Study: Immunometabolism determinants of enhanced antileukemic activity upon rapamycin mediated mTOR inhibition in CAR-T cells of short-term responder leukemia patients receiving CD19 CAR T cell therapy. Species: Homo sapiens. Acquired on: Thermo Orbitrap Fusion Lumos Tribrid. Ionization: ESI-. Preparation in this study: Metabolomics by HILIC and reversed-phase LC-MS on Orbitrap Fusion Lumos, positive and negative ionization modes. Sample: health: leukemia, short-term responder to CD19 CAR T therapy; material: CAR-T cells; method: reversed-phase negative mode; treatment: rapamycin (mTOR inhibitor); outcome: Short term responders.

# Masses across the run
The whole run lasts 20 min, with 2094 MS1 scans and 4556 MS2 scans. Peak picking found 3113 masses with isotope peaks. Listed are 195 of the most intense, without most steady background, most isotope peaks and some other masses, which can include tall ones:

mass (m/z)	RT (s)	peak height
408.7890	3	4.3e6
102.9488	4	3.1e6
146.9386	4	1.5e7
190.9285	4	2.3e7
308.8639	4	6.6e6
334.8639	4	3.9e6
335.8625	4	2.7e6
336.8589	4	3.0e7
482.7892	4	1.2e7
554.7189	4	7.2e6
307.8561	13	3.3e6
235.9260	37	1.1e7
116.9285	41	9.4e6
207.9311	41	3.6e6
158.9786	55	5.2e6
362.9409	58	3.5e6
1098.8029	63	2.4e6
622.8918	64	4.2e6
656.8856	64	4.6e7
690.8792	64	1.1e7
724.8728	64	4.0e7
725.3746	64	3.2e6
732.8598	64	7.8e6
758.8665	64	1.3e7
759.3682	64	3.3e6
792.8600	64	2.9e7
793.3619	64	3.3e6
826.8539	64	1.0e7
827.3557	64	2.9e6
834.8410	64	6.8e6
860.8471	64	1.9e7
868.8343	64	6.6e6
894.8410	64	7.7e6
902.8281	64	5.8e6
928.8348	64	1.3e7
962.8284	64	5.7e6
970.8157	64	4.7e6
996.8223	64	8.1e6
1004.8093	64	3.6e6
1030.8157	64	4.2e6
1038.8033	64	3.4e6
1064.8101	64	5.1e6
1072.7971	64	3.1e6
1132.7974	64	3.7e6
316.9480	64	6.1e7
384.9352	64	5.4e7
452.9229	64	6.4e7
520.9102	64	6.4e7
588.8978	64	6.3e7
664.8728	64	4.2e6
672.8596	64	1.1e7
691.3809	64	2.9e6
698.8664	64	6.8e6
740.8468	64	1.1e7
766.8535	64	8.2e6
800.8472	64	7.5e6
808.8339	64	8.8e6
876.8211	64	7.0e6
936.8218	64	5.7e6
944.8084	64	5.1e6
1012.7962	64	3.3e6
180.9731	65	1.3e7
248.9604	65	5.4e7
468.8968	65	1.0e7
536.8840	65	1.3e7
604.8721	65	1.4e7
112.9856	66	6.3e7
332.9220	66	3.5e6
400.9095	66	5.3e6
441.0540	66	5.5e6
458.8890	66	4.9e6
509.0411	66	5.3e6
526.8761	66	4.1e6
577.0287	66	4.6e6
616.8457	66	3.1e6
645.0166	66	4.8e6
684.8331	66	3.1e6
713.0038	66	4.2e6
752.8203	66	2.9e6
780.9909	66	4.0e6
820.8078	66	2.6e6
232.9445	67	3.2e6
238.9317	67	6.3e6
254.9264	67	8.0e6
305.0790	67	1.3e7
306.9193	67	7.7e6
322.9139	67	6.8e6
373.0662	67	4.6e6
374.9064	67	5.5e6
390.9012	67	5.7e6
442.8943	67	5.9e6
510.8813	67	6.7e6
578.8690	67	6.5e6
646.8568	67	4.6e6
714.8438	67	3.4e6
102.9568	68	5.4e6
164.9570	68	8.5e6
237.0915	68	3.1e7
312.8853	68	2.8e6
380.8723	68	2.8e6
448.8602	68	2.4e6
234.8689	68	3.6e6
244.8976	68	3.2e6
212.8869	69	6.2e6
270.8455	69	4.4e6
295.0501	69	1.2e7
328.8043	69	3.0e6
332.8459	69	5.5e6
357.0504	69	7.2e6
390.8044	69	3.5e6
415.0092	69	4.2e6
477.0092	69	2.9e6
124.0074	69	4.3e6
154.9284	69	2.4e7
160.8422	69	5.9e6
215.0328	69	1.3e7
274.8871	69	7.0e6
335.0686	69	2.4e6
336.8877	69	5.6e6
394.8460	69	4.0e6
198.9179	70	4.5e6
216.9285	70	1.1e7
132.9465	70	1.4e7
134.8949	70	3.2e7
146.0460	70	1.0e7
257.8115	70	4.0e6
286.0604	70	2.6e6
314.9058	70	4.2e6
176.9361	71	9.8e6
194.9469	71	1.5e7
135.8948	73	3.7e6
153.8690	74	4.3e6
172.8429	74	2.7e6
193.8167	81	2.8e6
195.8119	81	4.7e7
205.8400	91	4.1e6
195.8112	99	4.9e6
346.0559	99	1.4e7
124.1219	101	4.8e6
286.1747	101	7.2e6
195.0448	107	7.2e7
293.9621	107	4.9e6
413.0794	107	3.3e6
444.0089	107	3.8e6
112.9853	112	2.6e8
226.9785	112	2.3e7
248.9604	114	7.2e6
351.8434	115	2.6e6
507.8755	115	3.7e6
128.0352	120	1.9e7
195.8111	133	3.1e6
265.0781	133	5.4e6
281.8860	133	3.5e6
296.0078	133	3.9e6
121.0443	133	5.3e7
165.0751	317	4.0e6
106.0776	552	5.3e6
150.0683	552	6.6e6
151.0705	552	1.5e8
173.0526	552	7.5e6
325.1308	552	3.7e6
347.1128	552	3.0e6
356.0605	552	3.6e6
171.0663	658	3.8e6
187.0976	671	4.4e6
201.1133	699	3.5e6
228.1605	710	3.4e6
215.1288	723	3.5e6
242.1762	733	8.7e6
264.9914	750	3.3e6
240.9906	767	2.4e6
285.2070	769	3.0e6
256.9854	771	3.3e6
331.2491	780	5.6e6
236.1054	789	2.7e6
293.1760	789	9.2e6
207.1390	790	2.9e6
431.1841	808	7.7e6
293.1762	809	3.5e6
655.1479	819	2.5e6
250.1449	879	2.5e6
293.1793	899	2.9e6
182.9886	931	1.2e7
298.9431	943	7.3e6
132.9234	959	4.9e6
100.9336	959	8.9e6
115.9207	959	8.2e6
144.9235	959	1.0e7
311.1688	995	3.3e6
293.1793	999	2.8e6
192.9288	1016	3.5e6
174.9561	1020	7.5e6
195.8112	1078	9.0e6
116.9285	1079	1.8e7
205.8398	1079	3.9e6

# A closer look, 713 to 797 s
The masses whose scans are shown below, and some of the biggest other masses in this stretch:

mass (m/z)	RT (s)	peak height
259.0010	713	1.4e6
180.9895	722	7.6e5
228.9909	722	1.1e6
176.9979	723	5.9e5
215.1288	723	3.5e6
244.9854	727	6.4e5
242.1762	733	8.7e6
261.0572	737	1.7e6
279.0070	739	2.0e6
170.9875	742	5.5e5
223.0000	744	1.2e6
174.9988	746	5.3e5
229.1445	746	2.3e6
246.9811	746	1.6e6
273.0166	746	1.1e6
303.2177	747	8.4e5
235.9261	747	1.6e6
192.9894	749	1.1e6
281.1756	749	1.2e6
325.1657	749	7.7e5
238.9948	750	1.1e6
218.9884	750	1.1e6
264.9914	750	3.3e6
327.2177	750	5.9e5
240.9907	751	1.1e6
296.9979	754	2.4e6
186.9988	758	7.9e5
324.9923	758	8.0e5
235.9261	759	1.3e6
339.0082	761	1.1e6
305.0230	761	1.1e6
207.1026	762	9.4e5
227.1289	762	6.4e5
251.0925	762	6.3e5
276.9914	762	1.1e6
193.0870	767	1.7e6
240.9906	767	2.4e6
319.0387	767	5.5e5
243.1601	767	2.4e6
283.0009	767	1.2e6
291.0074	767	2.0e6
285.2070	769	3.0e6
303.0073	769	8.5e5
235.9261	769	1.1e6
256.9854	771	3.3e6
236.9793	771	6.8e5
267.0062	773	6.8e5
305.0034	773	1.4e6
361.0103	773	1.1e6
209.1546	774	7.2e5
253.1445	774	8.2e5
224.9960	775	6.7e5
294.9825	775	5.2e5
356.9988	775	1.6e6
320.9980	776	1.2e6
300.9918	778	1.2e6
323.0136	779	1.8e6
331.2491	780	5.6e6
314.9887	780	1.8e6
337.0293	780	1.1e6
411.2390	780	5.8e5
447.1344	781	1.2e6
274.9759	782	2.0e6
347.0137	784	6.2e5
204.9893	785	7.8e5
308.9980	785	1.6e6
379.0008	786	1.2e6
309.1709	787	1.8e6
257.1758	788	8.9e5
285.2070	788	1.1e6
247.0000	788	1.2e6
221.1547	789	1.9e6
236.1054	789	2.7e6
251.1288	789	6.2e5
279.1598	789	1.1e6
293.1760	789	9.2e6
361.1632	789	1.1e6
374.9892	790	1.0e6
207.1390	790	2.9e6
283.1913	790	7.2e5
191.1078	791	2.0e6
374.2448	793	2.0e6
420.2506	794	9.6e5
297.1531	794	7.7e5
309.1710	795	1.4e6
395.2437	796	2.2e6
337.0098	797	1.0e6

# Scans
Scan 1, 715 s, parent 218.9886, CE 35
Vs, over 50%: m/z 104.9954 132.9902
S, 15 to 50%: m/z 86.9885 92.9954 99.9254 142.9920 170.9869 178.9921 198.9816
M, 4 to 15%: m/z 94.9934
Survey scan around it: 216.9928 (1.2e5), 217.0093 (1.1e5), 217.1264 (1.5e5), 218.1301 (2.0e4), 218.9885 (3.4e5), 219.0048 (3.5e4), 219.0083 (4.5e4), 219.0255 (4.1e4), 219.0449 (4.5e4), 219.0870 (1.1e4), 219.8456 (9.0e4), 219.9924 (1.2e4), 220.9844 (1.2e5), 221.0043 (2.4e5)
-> C6HF6O2-; most likely C6H2F6O2 as [M-H]-. No structure assigned. Estimated probability 0.86.
Peak assignments: m/z 86.9885 C3FO2-; m/z 92.9954 C3F3-; m/z 104.9954 C4F3-; m/z 132.9902 C5F3O- loss of CHF3O; m/z 142.9920 C4F5- loss of C2HFO2; m/z 170.9869 C5F5O- loss of CHFO; m/z 198.9816 C6F5O2- loss of HF

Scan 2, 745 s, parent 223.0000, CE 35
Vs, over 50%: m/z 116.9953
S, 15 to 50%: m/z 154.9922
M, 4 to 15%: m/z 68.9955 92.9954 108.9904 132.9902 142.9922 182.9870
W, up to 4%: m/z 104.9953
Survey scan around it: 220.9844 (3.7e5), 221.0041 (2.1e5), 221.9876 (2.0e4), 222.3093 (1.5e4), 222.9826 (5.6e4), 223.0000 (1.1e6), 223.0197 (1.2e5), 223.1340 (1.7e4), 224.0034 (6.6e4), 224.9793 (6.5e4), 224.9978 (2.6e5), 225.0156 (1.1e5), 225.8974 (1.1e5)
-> Ion formula C6H2F7O-; adduct and structure open. Estimated probability 0.98.
Peak assignments: m/z 68.9955 CF3-; m/z 92.9954 C3F3-; m/z 108.9904 C3F3O-; m/z 116.9953 C5F3-; m/z 142.9922 C4F5- loss of C2H2F2O; m/z 154.9922 C5F5- loss of CH2F2O

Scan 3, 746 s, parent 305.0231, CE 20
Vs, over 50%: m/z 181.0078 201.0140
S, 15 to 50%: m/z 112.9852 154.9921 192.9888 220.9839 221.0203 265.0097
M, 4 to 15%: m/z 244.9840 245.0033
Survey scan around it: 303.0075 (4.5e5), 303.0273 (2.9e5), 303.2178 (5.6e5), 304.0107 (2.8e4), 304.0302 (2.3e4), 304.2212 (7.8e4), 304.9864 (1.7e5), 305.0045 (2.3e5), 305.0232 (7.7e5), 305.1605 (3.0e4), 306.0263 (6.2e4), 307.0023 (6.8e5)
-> Unassigned.

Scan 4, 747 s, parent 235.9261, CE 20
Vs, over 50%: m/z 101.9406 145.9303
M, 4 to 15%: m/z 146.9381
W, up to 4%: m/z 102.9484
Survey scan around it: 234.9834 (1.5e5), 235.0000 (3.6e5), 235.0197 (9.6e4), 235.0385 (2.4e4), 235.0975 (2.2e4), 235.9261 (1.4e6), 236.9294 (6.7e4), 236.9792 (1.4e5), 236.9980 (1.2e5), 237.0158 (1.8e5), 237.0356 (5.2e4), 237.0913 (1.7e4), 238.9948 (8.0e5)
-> Likely inorganic or metal-containing ion. Estimated probability 0.80.

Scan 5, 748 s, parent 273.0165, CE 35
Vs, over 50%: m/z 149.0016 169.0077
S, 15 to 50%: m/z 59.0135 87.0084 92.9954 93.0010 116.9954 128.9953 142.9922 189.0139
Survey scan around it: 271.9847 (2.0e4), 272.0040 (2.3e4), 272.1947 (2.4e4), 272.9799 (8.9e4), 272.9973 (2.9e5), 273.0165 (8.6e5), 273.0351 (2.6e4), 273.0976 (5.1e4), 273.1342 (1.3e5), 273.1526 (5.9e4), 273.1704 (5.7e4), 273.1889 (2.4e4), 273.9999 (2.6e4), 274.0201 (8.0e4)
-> No confident match or formula.

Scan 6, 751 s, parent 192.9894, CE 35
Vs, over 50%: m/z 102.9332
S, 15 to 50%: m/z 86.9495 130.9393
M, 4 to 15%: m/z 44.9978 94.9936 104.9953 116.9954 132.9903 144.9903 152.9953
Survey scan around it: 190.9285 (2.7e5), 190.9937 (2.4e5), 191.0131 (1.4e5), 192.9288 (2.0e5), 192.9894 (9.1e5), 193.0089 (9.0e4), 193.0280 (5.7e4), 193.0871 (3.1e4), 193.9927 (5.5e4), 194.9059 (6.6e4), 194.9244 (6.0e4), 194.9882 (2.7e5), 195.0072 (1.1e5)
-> Best ion formula, uncertain: C5F7-. This ion alone may not settle the call. Some main peaks are unassigned, so the spectrum may be mixed.

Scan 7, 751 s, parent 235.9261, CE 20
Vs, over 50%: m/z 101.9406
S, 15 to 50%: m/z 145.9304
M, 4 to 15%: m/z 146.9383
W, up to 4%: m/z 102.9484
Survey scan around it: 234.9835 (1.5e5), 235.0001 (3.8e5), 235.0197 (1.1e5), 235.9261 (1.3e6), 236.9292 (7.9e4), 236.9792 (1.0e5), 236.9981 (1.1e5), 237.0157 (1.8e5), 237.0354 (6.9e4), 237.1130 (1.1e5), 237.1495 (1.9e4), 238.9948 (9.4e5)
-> Likely inorganic or metal-containing ion. Estimated probability 0.80.

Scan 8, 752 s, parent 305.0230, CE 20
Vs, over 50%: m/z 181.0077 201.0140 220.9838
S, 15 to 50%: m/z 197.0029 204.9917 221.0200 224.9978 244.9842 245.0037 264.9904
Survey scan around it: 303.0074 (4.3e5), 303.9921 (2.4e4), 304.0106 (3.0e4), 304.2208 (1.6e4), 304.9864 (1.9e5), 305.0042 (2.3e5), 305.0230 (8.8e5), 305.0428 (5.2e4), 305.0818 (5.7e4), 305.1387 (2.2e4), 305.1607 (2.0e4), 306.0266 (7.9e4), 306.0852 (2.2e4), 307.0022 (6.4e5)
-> Unknown.

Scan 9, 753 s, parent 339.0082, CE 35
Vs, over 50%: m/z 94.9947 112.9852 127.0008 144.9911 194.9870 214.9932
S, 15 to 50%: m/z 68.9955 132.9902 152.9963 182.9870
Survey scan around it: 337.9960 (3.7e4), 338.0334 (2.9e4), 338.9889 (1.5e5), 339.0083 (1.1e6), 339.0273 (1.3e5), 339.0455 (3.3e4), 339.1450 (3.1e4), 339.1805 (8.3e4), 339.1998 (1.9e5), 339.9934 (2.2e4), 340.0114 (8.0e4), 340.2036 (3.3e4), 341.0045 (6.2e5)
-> No confident match or formula.

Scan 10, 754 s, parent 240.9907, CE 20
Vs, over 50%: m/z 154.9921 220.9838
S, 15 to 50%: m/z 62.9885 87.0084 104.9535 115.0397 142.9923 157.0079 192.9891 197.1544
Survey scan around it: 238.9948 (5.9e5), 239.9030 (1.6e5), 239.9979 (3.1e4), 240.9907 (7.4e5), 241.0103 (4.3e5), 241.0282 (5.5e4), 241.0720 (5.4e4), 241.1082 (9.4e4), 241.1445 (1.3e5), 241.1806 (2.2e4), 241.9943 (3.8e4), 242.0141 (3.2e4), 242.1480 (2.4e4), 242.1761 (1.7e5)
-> Precursor loses HF to 220.9838. The spectrum may be mixed.

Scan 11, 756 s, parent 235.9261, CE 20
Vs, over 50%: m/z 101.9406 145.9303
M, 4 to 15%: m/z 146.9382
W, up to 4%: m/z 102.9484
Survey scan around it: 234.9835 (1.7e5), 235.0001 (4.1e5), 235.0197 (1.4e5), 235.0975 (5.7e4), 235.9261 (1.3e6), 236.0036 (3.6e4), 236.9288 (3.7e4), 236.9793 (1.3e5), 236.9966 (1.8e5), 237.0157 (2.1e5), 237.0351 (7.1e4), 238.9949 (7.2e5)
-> Likely inorganic or metal-containing ion. Estimated probability 0.80.

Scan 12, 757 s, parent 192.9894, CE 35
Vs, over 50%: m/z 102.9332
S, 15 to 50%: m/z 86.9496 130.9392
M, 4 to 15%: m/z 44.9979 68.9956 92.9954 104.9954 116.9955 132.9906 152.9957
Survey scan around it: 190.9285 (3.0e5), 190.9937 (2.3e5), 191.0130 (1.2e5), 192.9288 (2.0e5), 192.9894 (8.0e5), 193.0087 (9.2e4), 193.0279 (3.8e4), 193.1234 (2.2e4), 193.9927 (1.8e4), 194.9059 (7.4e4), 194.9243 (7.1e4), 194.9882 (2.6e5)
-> Best ion formula, uncertain: C5F7-. This ion alone may not settle the call. Some main peaks are unassigned, so the spectrum may be mixed.

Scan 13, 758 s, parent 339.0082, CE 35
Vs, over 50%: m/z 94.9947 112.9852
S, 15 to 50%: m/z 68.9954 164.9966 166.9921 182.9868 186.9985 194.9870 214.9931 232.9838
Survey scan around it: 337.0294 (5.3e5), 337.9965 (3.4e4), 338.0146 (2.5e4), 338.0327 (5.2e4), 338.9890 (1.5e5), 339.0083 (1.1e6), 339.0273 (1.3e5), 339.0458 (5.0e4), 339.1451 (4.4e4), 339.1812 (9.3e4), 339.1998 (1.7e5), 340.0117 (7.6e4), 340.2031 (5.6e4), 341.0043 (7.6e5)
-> No annotation.

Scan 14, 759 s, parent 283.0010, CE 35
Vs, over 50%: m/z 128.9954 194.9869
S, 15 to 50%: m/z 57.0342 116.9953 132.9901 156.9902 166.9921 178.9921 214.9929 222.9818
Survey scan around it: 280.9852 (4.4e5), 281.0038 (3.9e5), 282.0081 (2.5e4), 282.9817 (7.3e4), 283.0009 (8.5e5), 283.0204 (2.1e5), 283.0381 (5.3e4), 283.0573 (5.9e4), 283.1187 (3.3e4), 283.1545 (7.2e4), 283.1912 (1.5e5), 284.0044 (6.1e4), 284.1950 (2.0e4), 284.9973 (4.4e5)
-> Unassigned.

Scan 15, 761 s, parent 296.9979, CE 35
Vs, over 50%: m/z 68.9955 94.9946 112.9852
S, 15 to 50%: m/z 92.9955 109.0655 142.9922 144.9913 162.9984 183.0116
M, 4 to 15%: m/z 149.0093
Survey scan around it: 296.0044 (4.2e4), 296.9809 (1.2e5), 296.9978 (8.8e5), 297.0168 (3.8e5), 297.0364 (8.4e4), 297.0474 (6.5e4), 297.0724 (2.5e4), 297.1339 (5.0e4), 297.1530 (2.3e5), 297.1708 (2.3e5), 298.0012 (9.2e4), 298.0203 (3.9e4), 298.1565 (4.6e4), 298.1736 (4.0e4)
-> Not annotated. The spectrum may be mixed.

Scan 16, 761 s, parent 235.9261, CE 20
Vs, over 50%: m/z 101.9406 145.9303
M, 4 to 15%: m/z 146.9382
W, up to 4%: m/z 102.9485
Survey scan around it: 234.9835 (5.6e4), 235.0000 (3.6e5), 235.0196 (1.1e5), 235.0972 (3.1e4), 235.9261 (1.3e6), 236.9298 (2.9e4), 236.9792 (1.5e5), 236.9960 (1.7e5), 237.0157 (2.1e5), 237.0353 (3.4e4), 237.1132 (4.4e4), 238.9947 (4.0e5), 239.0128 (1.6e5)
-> Likely inorganic or metal-containing ion. Estimated probability 0.80.

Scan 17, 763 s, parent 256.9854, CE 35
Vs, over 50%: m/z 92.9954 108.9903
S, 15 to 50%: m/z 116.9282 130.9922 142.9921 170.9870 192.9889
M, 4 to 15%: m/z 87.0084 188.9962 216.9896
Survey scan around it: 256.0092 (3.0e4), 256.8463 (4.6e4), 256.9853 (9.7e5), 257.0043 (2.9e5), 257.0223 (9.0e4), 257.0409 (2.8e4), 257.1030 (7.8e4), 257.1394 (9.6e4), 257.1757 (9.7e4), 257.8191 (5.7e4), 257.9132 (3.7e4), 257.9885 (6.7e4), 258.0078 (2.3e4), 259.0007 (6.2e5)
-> No confident match or formula.

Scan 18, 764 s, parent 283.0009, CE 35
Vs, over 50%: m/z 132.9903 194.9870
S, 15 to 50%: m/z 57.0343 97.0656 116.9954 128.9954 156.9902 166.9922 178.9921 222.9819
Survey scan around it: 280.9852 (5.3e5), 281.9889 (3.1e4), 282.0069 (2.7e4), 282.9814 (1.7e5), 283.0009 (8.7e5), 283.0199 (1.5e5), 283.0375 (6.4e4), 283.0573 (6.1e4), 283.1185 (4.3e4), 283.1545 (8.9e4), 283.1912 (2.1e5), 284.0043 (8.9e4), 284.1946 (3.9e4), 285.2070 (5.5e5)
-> Not annotated.

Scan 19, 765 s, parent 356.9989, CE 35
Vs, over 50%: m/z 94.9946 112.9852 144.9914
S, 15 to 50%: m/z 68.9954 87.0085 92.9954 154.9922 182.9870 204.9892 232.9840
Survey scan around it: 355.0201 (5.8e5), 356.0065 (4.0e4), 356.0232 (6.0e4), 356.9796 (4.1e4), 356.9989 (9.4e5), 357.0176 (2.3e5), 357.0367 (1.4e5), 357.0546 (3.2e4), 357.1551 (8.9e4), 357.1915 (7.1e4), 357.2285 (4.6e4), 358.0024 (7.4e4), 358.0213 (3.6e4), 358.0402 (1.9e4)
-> No annotation.

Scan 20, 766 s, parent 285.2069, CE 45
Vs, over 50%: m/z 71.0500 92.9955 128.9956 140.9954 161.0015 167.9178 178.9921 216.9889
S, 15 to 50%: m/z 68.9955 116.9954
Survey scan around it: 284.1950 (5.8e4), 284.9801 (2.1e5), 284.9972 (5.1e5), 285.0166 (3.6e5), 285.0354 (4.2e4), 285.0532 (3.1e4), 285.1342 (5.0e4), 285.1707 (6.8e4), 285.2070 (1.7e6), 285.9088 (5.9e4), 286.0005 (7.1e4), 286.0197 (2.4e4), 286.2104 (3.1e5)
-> Ion formula C16H29O4-; adduct and structure open. Some main peaks are unassigned, so the spectrum may be mixed.

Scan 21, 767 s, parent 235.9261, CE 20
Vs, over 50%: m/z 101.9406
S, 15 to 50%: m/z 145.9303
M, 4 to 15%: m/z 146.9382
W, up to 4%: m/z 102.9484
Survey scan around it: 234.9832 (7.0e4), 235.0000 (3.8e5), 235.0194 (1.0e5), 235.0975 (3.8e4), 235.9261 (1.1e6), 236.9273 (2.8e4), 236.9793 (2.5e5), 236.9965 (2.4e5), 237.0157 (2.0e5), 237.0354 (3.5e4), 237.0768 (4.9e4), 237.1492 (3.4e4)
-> Likely inorganic or metal-containing ion. Estimated probability 0.80.

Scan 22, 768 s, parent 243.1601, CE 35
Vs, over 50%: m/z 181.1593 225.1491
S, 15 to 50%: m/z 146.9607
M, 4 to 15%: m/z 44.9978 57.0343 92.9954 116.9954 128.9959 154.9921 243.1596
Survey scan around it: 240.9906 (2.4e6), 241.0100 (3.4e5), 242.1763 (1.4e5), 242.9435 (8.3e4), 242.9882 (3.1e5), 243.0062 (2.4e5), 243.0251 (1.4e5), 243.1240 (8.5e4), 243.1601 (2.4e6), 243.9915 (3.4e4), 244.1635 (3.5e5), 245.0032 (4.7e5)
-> C13H23O4-; most likely C13H24O4 as [M-H]-. No structure assigned. Estimated probability 0.98.
Peak assignments: m/z 44.9978 CHO2-; m/z 57.0343 C3H5O-; m/z 181.1593 C12H21O- loss of CH2O3; m/z 225.1491 C13H21O3- loss of H2O; m/z 243.1596 precursor
Chance of each structure for C13H24O4 [M-H]-: 0.14 Brassylic acid, O=C(O)CCCCCCCCCCCC(=O)O; 0.86 none of these

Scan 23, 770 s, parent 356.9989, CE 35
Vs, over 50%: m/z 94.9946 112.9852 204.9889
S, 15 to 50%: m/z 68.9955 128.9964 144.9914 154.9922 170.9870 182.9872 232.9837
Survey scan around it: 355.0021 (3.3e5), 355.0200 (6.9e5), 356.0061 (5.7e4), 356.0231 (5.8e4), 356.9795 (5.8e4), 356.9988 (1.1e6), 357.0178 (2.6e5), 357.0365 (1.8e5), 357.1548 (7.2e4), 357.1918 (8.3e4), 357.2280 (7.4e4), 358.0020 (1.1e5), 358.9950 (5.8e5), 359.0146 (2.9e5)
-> Unknown.

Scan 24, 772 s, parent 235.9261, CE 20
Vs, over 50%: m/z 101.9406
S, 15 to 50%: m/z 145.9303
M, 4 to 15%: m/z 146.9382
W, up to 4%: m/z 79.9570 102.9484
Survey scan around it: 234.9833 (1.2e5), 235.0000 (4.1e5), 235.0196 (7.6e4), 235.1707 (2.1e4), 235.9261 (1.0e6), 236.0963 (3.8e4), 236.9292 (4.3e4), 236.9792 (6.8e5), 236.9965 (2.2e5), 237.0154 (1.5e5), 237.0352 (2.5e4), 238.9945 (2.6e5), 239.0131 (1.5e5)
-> Likely inorganic or metal-containing ion. Estimated probability 0.80.

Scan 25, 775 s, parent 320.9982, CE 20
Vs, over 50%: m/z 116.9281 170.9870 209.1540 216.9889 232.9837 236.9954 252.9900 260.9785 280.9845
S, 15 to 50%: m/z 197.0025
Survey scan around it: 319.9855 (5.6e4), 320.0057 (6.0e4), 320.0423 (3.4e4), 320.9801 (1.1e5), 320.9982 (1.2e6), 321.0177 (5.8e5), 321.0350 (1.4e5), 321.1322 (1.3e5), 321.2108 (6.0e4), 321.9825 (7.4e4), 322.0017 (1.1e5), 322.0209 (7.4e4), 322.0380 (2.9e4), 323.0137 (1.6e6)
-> No annotation.

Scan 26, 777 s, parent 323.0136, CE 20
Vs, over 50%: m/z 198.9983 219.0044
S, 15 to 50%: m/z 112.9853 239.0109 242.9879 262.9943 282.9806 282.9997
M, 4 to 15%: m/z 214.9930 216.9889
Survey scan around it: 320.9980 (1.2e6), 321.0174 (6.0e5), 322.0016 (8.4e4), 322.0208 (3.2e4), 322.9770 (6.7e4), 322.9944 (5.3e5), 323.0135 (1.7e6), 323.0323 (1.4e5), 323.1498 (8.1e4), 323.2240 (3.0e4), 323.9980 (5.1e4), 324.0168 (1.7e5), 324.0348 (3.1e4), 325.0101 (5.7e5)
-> No confident match or formula.

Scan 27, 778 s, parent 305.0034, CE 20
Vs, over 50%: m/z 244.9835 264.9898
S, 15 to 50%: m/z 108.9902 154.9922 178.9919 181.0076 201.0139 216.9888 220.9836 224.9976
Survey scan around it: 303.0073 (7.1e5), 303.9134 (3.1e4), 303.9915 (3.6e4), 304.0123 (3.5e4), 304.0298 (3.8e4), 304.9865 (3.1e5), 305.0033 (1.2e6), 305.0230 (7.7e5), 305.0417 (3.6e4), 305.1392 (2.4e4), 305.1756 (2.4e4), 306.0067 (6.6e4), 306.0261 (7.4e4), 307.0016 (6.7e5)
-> Not annotated.

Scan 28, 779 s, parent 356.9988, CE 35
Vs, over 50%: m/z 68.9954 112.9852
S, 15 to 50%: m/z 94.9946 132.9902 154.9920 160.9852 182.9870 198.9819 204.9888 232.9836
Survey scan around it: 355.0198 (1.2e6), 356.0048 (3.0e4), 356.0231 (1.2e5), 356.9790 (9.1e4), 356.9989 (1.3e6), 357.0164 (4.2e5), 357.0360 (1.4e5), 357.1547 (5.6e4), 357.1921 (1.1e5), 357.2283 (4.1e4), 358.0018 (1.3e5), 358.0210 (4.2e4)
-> No annotation.

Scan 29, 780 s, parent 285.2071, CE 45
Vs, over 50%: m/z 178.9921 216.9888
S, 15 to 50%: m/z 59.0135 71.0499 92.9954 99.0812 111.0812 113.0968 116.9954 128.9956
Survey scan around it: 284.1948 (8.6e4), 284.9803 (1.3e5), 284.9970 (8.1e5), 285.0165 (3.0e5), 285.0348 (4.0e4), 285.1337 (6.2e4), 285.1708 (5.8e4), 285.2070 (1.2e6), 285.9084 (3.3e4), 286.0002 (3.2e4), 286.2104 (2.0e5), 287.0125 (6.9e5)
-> Ion formula C16H29O4-; adduct and structure open. Some main peaks are unassigned, so the spectrum may be mixed. The spectrum may be mixed.

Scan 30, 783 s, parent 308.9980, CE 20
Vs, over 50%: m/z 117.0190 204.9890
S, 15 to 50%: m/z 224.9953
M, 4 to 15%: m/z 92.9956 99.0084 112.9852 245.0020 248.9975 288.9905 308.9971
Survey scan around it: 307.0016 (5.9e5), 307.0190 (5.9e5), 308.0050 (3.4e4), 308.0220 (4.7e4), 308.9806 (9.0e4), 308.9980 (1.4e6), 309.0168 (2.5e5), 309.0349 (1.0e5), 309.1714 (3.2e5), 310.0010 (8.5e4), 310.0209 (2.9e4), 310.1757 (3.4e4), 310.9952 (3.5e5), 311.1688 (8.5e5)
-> Unassigned.

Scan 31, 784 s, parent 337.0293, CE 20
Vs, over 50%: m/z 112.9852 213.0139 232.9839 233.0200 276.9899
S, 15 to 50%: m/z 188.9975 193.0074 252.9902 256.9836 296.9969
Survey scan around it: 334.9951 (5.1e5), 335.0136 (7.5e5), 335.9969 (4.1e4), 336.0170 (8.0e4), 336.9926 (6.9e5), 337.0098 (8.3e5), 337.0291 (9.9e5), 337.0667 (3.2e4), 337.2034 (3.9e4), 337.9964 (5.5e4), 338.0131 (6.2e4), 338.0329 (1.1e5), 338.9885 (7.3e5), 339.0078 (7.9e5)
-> Not annotated. The spectrum may be mixed.

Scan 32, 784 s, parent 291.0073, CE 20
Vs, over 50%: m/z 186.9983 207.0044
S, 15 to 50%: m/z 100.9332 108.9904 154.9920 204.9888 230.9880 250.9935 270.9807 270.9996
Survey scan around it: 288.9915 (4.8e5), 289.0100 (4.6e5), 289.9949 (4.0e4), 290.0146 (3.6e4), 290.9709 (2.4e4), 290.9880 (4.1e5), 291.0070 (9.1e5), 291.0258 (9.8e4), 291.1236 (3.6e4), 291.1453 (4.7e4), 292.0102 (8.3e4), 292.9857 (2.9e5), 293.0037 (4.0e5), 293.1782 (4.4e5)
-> Precursor loses HF to 270.9996.

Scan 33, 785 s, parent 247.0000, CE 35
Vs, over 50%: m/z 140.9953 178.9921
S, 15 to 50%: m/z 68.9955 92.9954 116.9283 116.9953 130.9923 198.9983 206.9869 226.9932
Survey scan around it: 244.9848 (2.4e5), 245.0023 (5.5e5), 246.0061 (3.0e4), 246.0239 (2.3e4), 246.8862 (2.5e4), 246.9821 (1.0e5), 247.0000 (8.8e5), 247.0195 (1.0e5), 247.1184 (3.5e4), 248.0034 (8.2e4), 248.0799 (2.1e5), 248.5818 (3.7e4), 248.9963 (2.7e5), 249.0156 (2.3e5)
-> C8H2F7O-; most likely C8H3F7O as [M-H]-. No structure assigned. Estimated probability 0.89.
Peak assignments: m/z 68.9955 CF3-; m/z 92.9954 C3F3-; m/z 116.9953 C5F3-; m/z 178.9921 C7F5- loss of CH2F2O; m/z 198.9983 C7HF6- loss of CHFO; m/z 226.9932 C8HF6O- loss of HF
Chance of each structure for C8H3F7O [M-H]-: 0.10 4-fluoro-3,5-bis(trifluoromethyl)phenol, Oc1cc(C(F)(F)F)c(F)c(C(F)(F)F)c1; 0.08 2-fluoro-3,5-bis(trifluoromethyl)phenol, Oc1cc(C(F)(F)F)cc(C(F)(F)F)c1F; 0.07 3-fluoro-4,5-bis(trifluoromethyl)phenol, Oc1cc(F)c(C(F)(F)F)c(C(F)(F)F)c1; 0.04 2-fluoro-3,4-bis(trifluoromethyl)phenol, Oc1ccc(C(F)(F)F)c(C(F)(F)F)c1F; 0.04 3-fluoro-2,5-bis(trifluoromethyl)phenol, Oc1cc(C(F)(F)F)cc(F)c1C(F)(F)F; 0.67 none of these

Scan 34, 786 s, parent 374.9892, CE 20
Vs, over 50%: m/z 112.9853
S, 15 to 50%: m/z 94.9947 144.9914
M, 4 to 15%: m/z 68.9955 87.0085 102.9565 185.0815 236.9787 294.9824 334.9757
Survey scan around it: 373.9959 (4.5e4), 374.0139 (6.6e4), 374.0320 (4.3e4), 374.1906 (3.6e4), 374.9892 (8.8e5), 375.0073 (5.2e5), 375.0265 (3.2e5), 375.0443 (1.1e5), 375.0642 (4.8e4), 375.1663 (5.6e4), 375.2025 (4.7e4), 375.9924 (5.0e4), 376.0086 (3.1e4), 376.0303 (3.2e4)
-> Unknown. The spectrum may be mixed.

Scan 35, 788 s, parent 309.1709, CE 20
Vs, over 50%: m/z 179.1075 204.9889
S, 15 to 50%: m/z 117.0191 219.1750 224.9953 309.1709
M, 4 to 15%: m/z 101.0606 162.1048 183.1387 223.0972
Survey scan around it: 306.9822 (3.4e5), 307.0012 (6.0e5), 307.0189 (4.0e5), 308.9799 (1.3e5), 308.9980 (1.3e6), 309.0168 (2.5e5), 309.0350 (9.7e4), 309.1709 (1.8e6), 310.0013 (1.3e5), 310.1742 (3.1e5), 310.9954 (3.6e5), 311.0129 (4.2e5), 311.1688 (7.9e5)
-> C17H25O5-; most likely C17H26O5 as [M-H]-. No structure assigned. Estimated probability 0.95.
Peak assignments: m/z 101.0606 C5H9O2-; m/z 117.0191 C4H5O4-; m/z 179.1075 C11H15O2-; m/z 183.1387 C11H19O2-; m/z 219.1750 C15H23O- loss of C2H2O4; m/z 223.0972 C12H15O4- loss of C5H10O; m/z 309.1709 precursor

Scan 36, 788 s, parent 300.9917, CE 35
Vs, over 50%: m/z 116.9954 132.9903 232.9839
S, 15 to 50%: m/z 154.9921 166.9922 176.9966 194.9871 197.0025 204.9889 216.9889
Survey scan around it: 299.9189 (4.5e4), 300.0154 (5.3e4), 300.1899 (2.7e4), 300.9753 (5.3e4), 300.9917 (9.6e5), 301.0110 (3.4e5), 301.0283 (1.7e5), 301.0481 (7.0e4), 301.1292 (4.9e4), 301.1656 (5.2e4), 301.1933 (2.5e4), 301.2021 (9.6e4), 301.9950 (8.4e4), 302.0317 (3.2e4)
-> No annotation.

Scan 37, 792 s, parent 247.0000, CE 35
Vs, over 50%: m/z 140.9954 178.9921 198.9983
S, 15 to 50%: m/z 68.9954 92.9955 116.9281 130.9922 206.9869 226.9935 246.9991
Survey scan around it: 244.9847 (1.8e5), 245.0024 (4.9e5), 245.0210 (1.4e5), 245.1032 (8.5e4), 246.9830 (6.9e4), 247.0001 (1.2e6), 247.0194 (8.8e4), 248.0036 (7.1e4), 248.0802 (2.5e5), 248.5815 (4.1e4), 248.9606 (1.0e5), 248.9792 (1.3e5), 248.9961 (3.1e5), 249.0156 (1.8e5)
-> C8H2F7O-; most likely C8H3F7O as [M-H]-. No structure assigned. Estimated probability 0.89.
Peak assignments: m/z 68.9954 CF3-; m/z 92.9955 C3F3-; m/z 178.9921 C7F5- loss of CH2F2O; m/z 198.9983 C7HF6- loss of CHFO; m/z 226.9935 C8HF6O- loss of HF; m/z 246.9991 precursor
Chance of each structure for C8H3F7O [M-H]-: 0.10 4-fluoro-3,5-bis(trifluoromethyl)phenol, Oc1cc(C(F)(F)F)c(F)c(C(F)(F)F)c1; 0.08 2-fluoro-3,5-bis(trifluoromethyl)phenol, Oc1cc(C(F)(F)F)cc(C(F)(F)F)c1F; 0.07 3-fluoro-4,5-bis(trifluoromethyl)phenol, Oc1cc(F)c(C(F)(F)F)c(C(F)(F)F)c1; 0.04 2-fluoro-3,4-bis(trifluoromethyl)phenol, Oc1ccc(C(F)(F)F)c(C(F)(F)F)c1F; 0.04 3-fluoro-2,5-bis(trifluoromethyl)phenol, Oc1cc(C(F)(F)F)cc(F)c1C(F)(F)F; 0.67 none of these

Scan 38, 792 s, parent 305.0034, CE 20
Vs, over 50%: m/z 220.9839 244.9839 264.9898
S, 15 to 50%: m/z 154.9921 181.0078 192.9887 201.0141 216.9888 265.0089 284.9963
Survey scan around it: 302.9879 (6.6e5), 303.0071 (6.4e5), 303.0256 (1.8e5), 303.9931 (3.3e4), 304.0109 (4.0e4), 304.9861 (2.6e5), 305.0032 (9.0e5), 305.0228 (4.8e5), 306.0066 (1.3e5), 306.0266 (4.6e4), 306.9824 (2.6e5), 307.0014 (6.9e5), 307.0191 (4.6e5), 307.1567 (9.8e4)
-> Likely metal adduct ion. Estimated probability 0.66.

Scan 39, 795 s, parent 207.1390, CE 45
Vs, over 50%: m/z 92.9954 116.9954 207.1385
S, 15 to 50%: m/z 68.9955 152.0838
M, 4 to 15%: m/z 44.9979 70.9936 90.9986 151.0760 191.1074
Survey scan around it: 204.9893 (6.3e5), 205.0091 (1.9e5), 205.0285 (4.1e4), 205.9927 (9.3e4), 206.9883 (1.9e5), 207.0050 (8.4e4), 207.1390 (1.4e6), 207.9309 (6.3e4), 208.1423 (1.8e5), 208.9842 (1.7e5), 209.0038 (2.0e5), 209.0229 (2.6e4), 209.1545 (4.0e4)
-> C13H19O2-; most likely C13H20O2 as [M-H]-. No structure assigned. Some main peaks are unassigned, so the spectrum may be mixed.

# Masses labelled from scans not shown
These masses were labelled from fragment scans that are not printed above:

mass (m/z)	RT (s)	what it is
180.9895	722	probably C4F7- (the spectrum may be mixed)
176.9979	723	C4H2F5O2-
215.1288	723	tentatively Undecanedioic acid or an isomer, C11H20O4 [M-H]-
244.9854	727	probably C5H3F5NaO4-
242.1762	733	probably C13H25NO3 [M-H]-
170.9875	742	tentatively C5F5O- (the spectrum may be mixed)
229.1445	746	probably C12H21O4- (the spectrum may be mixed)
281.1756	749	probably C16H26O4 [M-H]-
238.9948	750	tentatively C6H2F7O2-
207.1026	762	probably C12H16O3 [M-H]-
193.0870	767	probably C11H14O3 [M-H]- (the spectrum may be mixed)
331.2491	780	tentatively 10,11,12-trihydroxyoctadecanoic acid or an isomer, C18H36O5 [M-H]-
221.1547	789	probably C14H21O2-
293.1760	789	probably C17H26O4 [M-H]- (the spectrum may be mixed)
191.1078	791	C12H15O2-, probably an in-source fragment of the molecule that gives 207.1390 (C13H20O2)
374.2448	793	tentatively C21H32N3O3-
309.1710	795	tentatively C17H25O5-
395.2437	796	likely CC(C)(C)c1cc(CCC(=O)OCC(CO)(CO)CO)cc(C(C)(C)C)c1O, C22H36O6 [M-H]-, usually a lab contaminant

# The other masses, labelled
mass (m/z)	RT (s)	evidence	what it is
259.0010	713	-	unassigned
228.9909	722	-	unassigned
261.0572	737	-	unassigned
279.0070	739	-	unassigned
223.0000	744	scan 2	C6H2F7O-
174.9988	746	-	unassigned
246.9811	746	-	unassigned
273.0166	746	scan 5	unassigned
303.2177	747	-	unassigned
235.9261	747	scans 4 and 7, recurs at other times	probably an inorganic or metal-containing ion (perhaps background, or a peak's tail)
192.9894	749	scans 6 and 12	tentatively C5F7- (the spectrum may be mixed)
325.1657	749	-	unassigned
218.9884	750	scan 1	probably C6H2F6O2 [M-H]-
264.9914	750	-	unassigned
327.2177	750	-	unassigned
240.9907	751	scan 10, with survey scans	probably an isotope peak of 238.9948
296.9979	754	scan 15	unassigned
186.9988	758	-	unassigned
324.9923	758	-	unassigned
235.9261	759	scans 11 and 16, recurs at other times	probably an inorganic or metal-containing ion (perhaps background, or a peak's tail)
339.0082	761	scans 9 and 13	unassigned
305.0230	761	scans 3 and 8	unassigned
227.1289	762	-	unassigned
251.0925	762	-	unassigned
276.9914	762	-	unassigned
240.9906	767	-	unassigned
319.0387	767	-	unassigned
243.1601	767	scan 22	probably C13H24O4 [M-H]-
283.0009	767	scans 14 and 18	unassigned
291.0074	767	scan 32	unassigned
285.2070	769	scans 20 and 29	probably C16H29O4- (the spectrum may be mixed)
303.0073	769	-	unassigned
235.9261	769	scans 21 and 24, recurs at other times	probably an inorganic or metal-containing ion (perhaps background, or a peak's tail)
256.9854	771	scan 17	unassigned
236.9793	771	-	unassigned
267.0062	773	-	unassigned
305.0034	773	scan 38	probably a metal adduct ion
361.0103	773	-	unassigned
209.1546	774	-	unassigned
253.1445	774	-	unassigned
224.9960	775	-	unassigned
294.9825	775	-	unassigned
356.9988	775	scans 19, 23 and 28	unassigned
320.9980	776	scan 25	unassigned
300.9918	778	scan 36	unassigned
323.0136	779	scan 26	unassigned
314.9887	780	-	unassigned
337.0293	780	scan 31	unassigned
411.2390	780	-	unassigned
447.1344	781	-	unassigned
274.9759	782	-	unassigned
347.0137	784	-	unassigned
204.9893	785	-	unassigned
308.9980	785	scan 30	unassigned
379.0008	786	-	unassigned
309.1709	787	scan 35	probably C17H26O5 [M-H]-
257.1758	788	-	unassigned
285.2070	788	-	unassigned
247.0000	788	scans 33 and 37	probably C8H3F7O [M-H]-
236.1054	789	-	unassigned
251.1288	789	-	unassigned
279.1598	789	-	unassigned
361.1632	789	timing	probably [M-H+HCOONa]- of the molecule that gives 293.1760 (C17H26O4)
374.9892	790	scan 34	unassigned
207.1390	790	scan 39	probably C13H20O2 [M-H]- (the spectrum may be mixed)
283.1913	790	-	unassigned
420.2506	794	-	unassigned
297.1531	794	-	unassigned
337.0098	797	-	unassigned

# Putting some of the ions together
- At 789 s, 2 masses probably come from one molecule, C17H26O4: 293.1760 [M-H]- and 361.1632 [M-H+HCOONa]-.
- At 790 s, 2 masses probably come from one molecule, C13H20O2: 207.1390 [M-H]- and 191.1078 fragment.